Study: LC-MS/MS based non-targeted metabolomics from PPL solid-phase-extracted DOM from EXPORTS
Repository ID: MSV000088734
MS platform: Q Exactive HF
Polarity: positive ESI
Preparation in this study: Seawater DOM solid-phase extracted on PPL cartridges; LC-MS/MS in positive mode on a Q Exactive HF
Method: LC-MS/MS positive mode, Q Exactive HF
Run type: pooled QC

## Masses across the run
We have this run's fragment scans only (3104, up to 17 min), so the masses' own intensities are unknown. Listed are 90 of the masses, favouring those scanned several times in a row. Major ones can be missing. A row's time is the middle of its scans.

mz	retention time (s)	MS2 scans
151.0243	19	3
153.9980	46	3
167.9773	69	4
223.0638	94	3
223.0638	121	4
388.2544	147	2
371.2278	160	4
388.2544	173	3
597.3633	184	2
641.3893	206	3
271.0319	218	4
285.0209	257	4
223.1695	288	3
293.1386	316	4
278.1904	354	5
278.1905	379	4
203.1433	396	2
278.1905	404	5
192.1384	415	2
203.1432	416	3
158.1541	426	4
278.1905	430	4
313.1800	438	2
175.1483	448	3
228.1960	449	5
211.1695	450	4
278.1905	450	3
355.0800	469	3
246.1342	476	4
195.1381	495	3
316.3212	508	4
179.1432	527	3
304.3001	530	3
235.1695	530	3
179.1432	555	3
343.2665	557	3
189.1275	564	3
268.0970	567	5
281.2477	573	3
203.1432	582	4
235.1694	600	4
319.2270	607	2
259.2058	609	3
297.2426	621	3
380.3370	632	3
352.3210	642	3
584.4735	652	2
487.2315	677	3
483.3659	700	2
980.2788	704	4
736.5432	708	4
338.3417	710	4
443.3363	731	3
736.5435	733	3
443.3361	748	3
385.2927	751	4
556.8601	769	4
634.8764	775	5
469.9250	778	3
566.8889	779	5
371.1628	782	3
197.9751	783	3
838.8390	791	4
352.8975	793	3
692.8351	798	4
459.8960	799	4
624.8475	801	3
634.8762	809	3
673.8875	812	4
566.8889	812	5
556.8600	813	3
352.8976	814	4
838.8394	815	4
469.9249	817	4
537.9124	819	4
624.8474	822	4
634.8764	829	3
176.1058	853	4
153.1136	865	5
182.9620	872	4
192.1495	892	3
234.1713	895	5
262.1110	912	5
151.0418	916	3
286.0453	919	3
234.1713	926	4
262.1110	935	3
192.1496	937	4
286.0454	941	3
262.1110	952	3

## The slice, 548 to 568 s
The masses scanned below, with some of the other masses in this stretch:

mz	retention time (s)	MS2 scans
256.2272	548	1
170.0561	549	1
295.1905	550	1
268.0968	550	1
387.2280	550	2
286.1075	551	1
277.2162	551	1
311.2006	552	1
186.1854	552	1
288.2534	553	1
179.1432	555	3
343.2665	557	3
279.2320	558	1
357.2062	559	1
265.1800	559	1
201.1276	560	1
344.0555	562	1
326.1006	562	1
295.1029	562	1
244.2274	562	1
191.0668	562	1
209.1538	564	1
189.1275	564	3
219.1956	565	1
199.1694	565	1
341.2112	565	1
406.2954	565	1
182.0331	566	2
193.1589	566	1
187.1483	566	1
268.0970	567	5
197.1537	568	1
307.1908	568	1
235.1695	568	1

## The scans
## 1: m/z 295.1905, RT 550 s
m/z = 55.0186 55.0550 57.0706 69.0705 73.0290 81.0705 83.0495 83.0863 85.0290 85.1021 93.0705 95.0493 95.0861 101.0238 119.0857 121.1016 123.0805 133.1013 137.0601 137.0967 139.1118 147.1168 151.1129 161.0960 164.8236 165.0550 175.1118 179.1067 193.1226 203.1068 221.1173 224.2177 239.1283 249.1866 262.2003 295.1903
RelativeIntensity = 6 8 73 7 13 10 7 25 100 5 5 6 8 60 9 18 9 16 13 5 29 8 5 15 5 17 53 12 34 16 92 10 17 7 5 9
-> Composition C17H27O4+; not identified further. Confidence 1.00.
Fragment ions: 295.1903 C17H27O4+ (precursor) | 249.1866 C16H25O2+ (loss of CH2O2) | 239.1283 C13H19O4+ (loss of C4H8) | 221.1173 C13H17O3+ (loss of C4H10O) | 193.1226 C12H17O2+ | 179.1067 C11H15O2+ | 175.1118 C12H15O+ | 165.0550 C9H9O3+ | 161.0960 C11H13O+ | 151.1129 C10H15O+ | 147.1168 C11H15+ | 139.1118 C9H15O+ | 137.0967 C9H13O+ | 137.0601 C8H9O2+ | 133.1013 C10H13+ | 123.0805 C8H11O+ | 121.1016 C9H13+ | 119.0857 C9H11+ | 101.0238 C4H5O3+ | 95.0861 C7H11+ | 95.0493 C6H7O+ | 93.0705 C7H9+ | 85.1021 C6H13+ | 85.0290 C4H5O2+ | 83.0863 C6H11+ | 83.0495 C5H7O+ | 81.0705 C6H9+ | 73.0290 C3H5O2+ | 69.0705 C5H9+ | 57.0706 C4H9+ | 55.0550 C4H7+ | 55.0186 C3H3O+

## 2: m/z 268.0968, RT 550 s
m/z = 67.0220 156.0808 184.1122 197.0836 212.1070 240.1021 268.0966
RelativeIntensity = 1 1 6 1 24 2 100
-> Composition C16H14NO3+; not identified further. Confidence 1.00.
Fragment ions: 268.0966 C16H14NO3+ (precursor) | 240.1021 C15H14NO2+ (loss of CO) | 212.1070 C14H14NO+ (loss of C2O2) | 184.1122 C13H14N+ (loss of C3O3)

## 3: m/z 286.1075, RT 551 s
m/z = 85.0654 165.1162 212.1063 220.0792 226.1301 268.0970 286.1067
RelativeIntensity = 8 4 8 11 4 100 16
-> Tentatively Coumarin 343, O=C(O)c1cc2cc3c4c(c2oc1=O)CCCN4CCC3 (C16H15NO4, [M+H]+). Confidence 0.53.
Candidates for C16H15NO4 [M+H]+, with the chance of each: Coumarin 343, O=C(O)c1cc2cc3c4c(c2oc1=O)CCCN4CCC3 (53%) | other (47%)
Fragment ions: 286.1067 C16H16NO4+ (precursor) | 268.0970 C16H14NO3+ (loss of H2O) | 85.0654 C5H9O+

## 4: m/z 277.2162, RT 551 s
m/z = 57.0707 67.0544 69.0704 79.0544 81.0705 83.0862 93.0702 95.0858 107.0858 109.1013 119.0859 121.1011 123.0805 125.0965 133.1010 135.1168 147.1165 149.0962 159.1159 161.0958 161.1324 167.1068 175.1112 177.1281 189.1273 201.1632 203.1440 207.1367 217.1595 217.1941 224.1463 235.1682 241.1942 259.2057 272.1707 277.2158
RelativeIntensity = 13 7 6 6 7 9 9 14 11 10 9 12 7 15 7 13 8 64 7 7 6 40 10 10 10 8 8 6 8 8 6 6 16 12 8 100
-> Composition C18H29O2+; not identified further. Confidence 1.00.
Fragment ions: 277.2158 C18H29O2+ (precursor) | 259.2057 C18H27O+ (loss of H2O) | 217.1595 C15H21O+ (loss of C3H8O) | 203.1440 C14H19O+ (loss of C4H10O) | 189.1273 C13H17O+ (loss of C5H12O) | 177.1281 C12H17O+ | 167.1068 C10H15O2+ | 161.1324 C12H17+ | 161.0958 C11H13O+ | 149.0962 C10H13O+ | 147.1165 C11H15+ | 135.1168 C10H15+ | 133.1010 C10H13+ | 125.0965 C8H13O+ | 123.0805 C8H11O+ | 121.1011 C9H13+ | 119.0859 C9H11+ | 109.1013 C8H13+ | 107.0858 C8H11+ | 95.0858 C7H11+ | 93.0702 C7H9+ | 83.0862 C6H11+ | 81.0705 C6H9+ | 79.0544 C6H7+ | 69.0704 C5H9+ | 67.0544 C5H7+ | 57.0707 C4H9+

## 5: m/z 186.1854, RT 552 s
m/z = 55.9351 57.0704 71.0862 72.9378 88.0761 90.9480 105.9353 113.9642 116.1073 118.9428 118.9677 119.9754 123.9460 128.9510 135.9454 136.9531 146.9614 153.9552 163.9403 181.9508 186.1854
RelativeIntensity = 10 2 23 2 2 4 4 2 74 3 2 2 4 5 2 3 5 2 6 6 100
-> C11H24NO+; most likely C11H23NO as [M+H]+. No structure assigned. Confidence 0.99.
Candidates for C11H23NO [M+H]+, with the chance of each: 3-methyl-N-(2-methylbutyl)pentanamide, CCC(C)CNC(=O)CC(C)CC (16%) | CCC(C)CNC(=O)C(C)C(C)C (in silico) (15%) | N-[(2S)-2-methylbutyl]hexanamide, CCCCCC(=O)NCC(C)CC (4%) | other (65%)
Fragment ions: 186.1854 C11H24NO+ (precursor) | 116.1073 C6H14NO+ (loss of C5H10) | 71.0862 C5H11+

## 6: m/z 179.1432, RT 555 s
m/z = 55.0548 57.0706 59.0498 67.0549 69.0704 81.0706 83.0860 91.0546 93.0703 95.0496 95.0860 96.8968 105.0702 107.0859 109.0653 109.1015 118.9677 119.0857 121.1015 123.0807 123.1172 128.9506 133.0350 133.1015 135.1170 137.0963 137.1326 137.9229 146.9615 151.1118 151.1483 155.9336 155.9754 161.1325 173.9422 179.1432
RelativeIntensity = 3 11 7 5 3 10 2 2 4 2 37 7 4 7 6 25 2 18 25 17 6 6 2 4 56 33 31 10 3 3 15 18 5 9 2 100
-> C12H19O+; most likely C12H18O as [M+H]+. No structure assigned. Confidence 0.74.
Fragment ions: 179.1432 C12H19O+ (precursor) | 161.1325 C12H17+ (loss of H2O) | 151.1483 C11H19+ (loss of CO) | 151.1118 C10H15O+ (loss of C2H4) | 137.1326 C10H17+ (loss of C2H2O) | 137.0963 C9H13O+ (loss of C3H6) | 135.1170 C10H15+ (loss of C2H4O) | 133.1015 C10H13+ (loss of C2H6O) | 123.1172 C9H15+ (loss of C3H4O) | 123.0807 C8H11O+ (loss of C4H8) | 121.1015 C9H13+ (loss of C3H6O) | 119.0857 C9H11+ (loss of C3H8O) | 109.1015 C8H13+ (loss of C4H6O) | 109.0653 C7H9O+ (loss of C5H10) | 107.0859 C8H11+ (loss of C4H8O) | 105.0702 C8H9+ (loss of C4H10O) | 95.0860 C7H11+ (loss of C5H8O) | 93.0703 C7H9+ (loss of C5H10O) | 83.0860 C6H11+ (loss of C6H8O) | 81.0706 C6H9+ (loss of C6H10O) | 69.0704 C5H9+ | 67.0549 C5H7+ | 59.0498 C3H7O+ | 57.0706 C4H9+ | 55.0548 C4H7+

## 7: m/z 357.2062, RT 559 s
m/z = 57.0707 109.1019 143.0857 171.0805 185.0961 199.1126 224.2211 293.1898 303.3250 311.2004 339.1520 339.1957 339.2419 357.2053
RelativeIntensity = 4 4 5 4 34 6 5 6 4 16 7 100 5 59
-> Composition C22H29O4+; not identified further. Confidence 1.00.
Fragment ions: 357.2053 C22H29O4+ (precursor) | 339.1957 C22H27O3+ (loss of H2O) | 199.1126 C14H15O+ | 185.0961 C13H13O+ | 171.0805 C12H11O+ | 143.0857 C11H11+

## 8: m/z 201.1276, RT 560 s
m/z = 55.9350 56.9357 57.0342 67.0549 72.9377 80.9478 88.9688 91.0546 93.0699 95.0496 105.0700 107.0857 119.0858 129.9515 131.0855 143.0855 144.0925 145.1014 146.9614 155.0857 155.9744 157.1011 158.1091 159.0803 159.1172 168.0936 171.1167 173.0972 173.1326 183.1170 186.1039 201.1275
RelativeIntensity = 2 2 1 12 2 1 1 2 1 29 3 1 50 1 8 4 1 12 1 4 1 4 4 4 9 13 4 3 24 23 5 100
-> Composition C14H17O+; not identified further. Confidence 0.97. Class: Benzene and substituted derivatives.
Fragment ions: 201.1275 C14H17O+ (precursor) | 183.1170 C14H15+ (loss of H2O) | 173.1326 C13H17+ (loss of CO) | 173.0972 C12H13O+ (loss of C2H4) | 171.1167 C13H15+ (loss of CH2O) | 168.0936 C13H12+• | 159.1172 C12H15+ (loss of C2H2O) | 159.0803 C11H11O+ (loss of C3H6) | 157.1011 C12H13+ (loss of C2H4O) | 155.0857 C12H11+ (loss of C2H6O) | 145.1014 C11H13+ (loss of C3H4O) | 143.0855 C11H11+ (loss of C3H6O) | 131.0855 C10H11+ (loss of C4H6O) | 119.0858 C9H11+ (loss of C5H6O) | 105.0700 C8H9+ (loss of C6H8O) | 95.0496 C6H7O+ | 67.0549 C5H7+

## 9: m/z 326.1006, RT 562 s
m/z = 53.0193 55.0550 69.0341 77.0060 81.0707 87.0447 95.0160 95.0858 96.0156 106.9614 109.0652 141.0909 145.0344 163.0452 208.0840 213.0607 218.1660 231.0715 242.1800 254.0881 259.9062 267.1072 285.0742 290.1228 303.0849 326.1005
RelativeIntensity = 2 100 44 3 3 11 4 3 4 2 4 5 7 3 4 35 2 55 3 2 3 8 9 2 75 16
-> Low-mass fragments fit 87.0447 C4H7O2+, 69.0341 C4H5O+. Formula: undetermined. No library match.

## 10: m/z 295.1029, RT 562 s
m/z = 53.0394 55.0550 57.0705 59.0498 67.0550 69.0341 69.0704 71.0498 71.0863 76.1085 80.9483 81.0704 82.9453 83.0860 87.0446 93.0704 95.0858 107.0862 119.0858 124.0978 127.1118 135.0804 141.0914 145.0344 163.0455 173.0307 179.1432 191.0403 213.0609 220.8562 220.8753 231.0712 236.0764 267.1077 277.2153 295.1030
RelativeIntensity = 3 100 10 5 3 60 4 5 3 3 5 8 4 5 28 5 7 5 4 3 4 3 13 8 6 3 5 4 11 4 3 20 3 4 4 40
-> Low-mass fragments fit 95.0858 C7H11+, 87.0446 C4H7O2+, 81.0704 C6H9+, 69.0341 C4H5O+, 59.0498 C3H7O+, 57.0705 C4H9+. Formula: undetermined. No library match.

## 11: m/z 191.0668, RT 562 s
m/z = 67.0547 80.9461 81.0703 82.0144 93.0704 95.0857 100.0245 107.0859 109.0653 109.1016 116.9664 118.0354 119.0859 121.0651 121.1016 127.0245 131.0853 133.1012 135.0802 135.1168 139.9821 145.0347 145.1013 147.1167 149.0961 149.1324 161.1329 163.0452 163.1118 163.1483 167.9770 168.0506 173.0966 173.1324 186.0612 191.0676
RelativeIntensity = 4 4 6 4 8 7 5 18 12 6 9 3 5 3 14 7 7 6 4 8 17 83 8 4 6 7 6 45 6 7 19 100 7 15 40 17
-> Low-mass fragments fit 119.0859 C9H11+, 109.0653 C7H9O+, 107.0859 C8H11+, 95.0857 C7H11+, 93.0704 C7H9+, 81.0703 C6H9+. Formula: undetermined. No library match.

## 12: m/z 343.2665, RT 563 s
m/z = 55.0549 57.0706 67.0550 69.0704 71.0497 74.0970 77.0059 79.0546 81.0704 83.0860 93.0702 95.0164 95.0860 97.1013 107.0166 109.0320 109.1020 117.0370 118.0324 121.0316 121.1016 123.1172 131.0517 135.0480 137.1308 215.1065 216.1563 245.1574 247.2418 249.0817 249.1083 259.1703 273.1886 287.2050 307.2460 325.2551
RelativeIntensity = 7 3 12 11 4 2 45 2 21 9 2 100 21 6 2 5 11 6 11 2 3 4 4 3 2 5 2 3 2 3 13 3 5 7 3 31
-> C20H39O2S+; most likely C20H38O2S as [M+H]+. No structure assigned. Confidence 0.74.
Candidates for C20H38O2S [M+H]+, with the chance of each: CCCCCC=CCC=CCCCCCCCCS(=O)CCO (in silico) (18%) | other (82%)
Fragment ions: 287.2050 C16H31O2S+ (loss of C4H8) | 273.1886 C15H29O2S+ (loss of C5H10) | 117.0370 C5H9OS+ | 109.1020 C8H13+ | 109.0320 C3H9O2S+ | 97.1013 C7H13+ | 95.0860 C7H11+ | 95.0164 C2H7O2S+ | 83.0860 C6H11+ | 81.0704 C6H9+ | 77.0059 C2H5OS+ | 71.0497 C4H7O+ | 69.0704 C5H9+ | 67.0550 C5H7+ | 55.0549 C4H7+

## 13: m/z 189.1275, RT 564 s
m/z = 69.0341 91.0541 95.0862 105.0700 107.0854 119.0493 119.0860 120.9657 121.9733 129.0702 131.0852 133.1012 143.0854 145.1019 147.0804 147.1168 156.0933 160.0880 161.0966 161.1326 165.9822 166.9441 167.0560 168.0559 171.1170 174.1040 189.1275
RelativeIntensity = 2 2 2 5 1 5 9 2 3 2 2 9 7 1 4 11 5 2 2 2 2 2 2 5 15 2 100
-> Composition C13H17O+; not identified further. Confidence 1.00.
Fragment ions: 189.1275 C13H17O+ (precursor) | 174.1040 C12H14O+• | 171.1170 C13H15+ (loss of H2O) | 161.1326 C12H17+ (loss of CO) | 161.0966 C11H13O+ (loss of C2H4) | 160.0880 C11H12O+• | 156.0933 C12H12+• | 147.1168 C11H15+ (loss of C2H2O) | 147.0804 C10H11O+ (loss of C3H6) | 145.1019 C11H13+ (loss of C2H4O) | 143.0854 C11H11+ (loss of C2H6O) | 133.1012 C10H13+ (loss of C3H4O) | 131.0852 C10H11+ (loss of C3H6O) | 129.0702 C10H9+ (loss of C3H8O) | 119.0860 C9H11+ (loss of C4H6O) | 119.0493 C8H7O+ (loss of C5H10) | 107.0854 C8H11+ (loss of C5H6O) | 105.0700 C8H9+ (loss of C5H8O) | 95.0862 C7H11+ (loss of C6H6O) | 91.0541 C7H7+ (loss of C6H10O) | 69.0341 C4H5O+

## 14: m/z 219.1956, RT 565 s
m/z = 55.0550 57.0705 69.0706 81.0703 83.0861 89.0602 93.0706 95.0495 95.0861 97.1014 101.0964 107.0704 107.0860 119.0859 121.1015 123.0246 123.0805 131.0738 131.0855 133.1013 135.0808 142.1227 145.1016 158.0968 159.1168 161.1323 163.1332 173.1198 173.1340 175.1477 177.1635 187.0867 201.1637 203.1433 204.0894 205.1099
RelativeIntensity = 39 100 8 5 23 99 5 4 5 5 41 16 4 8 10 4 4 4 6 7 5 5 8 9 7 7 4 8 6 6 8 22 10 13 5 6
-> C12H27O3+; most likely C12H26O3 as [M+H]+. No structure assigned. Confidence 0.95.
Candidates for C12H26O3 [M+H]+, with the chance of each: 1-[2-(2-butoxyethoxy)ethoxy]butane, CCCCOCCOCCOCCCC (48%) | other (52%)
Fragment ions: 163.1332 C8H19O3+ (loss of C4H8) | 121.1015 C9H13+ | 107.0860 C8H11+ | 107.0704 C4H11O3+ | 101.0964 C6H13O+ | 97.1014 C7H13+ | 95.0861 C7H11+ | 93.0706 C7H9+ | 83.0861 C6H11+ | 81.0703 C6H9+ | 69.0706 C5H9+ | 57.0705 C4H9+ | 55.0550 C4H7+

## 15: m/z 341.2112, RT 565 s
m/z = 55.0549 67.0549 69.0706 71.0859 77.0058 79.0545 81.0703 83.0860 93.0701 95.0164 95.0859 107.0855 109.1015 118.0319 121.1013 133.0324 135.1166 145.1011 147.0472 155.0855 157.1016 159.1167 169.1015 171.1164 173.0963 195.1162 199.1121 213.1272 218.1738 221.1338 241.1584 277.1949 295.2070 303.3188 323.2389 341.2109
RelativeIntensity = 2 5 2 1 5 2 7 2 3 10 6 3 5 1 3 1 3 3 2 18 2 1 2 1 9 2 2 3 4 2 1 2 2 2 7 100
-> Composition C22H29O3+; not identified further. Confidence 1.00.
Fragment ions: 341.2109 C22H29O3+ (precursor) | 295.2070 C21H27O+ (loss of CH2O2) | 241.1584 C17H21O+ | 221.1338 C17H17+ | 213.1272 C15H17O+ | 199.1121 C14H15O+ | 173.0963 C12H13O+ | 171.1164 C13H15+ | 169.1015 C13H13+ | 159.1167 C12H15+ | 157.1016 C12H13+ | 155.0855 C12H11+ | 145.1011 C11H13+ | 135.1166 C10H15+ | 121.1013 C9H13+ | 109.1015 C8H13+ | 107.0855 C8H11+ | 95.0859 C7H11+ | 93.0701 C7H9+ | 83.0860 C6H11+ | 81.0703 C6H9+ | 79.0545 C6H7+ | 71.0859 C5H11+ | 69.0706 C5H9+ | 67.0549 C5H7+ | 55.0549 C4H7+

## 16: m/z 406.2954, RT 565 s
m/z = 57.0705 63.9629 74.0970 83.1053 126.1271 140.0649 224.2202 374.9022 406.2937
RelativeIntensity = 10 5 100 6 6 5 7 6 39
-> Ion formula probably C24H40NO4+. Confidence 0.81.
Fragment ions: 406.2937 C24H40NO4+ (precursor) | 126.1271 C8H16N+ | 74.0970 C4H12N+ | 57.0705 C4H9+

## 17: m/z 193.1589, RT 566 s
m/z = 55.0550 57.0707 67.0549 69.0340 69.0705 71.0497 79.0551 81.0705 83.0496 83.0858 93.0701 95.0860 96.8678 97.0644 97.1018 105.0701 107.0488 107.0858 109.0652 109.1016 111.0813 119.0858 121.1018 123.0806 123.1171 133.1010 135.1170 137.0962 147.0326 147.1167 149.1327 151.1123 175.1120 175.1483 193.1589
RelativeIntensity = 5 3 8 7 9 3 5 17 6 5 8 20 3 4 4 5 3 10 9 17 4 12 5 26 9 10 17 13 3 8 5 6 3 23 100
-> Level 3: related to the [M+H-2H2O]+ ion of 12-Hydroxy lauric acid, O=C(O)CCCCCCCCCCCO, with +C (+12.0000 Da). (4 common, 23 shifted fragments) That gives C13H21O+. Treat the relationship as a lead only.
Fragment ions: 193.1589 C13H21O+ (precursor) | 175.1483 C13H19+ (loss of H2O) | 151.1123 C10H15O+ (loss of C3H6) | 149.1327 C11H17+ (loss of C2H4O) | 147.1167 C11H15+ (loss of C2H6O) | 137.0962 C9H13O+ (loss of C4H8) | 135.1170 C10H15+ (loss of C3H6O) | 133.1010 C10H13+ (loss of C3H8O) | 123.1171 C9H15+ (loss of C4H6O) | 123.0806 C8H11O+ (loss of C5H10) | 121.1018 C9H13+ (loss of C4H8O) | 119.0858 C9H11+ (loss of C4H10O) | 111.0813 C7H11O+ (loss of C6H10) | 109.1016 C8H13+ (loss of C5H8O) | 109.0652 C7H9O+ (loss of C6H12) | 107.0858 C8H11+ (loss of C5H10O) | 105.0701 C8H9+ (loss of C5H12O) | 97.1018 C7H13+ (loss of C6H8O) | 97.0644 C6H9O+ (loss of C7H12) | 95.0860 C7H11+ (loss of C6H10O) | 93.0701 C7H9+ | 83.0858 C6H11+ | 83.0496 C5H7O+ | 81.0705 C6H9+ | 79.0551 C6H7+ | 71.0497 C4H7O+ | 69.0705 C5H9+ | 69.0340 C4H5O+ | 67.0549 C5H7+ | 57.0707 C4H9+ | 55.0550 C4H7+

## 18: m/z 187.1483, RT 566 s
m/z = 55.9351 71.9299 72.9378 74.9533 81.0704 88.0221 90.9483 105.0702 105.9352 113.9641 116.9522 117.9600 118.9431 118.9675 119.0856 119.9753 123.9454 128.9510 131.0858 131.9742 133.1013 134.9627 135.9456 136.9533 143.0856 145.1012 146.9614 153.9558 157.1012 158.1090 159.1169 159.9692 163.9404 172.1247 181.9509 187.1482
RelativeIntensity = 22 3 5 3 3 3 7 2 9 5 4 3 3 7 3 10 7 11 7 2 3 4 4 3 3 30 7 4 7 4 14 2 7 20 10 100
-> Ion formula probably C14H19+.

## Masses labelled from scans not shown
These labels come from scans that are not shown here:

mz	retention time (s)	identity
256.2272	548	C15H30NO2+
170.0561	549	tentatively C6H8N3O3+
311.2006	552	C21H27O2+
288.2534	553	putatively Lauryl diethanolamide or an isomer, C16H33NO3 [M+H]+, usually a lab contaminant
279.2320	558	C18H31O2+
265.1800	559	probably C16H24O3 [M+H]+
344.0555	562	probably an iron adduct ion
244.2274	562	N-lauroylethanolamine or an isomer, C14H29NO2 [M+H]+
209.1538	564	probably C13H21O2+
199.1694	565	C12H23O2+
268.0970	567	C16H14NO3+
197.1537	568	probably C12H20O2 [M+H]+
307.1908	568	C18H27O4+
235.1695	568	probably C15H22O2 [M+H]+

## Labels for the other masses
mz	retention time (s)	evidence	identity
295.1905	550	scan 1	C17H27O4+
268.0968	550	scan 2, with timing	probably [M+H-H2O]+ of the molecule that gives 286.1075 (tentatively Coumarin 343), usually a lab contaminant
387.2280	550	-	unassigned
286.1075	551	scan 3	tentatively Coumarin 343, C16H15NO4 [M+H]+, usually a lab contaminant
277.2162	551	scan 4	C18H29O2+
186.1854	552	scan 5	probably C11H23NO [M+H]+
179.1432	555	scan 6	probably C12H18O [M+H]+
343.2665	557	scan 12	probably C20H38O2S [M+H]+
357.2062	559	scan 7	C22H29O4+
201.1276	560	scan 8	C14H17O+
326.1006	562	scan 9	unassigned
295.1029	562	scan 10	unassigned
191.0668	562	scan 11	unassigned
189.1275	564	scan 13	C13H17O+
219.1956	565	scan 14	probably C12H26O3 [M+H]+
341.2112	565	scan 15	C22H29O3+
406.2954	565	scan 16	tentatively C24H40NO4+
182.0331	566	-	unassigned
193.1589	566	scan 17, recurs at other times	C13H21O+ (perhaps background, or a peak's tail)
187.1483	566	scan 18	tentatively C14H19+

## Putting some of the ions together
- At 551 s, 2 masses probably come from one molecule, tentatively Coumarin 343 (C16H15NO4), usually a lab contaminant: 286.1075 [M+H]+ and 268.0968 [M+H-H2O]+.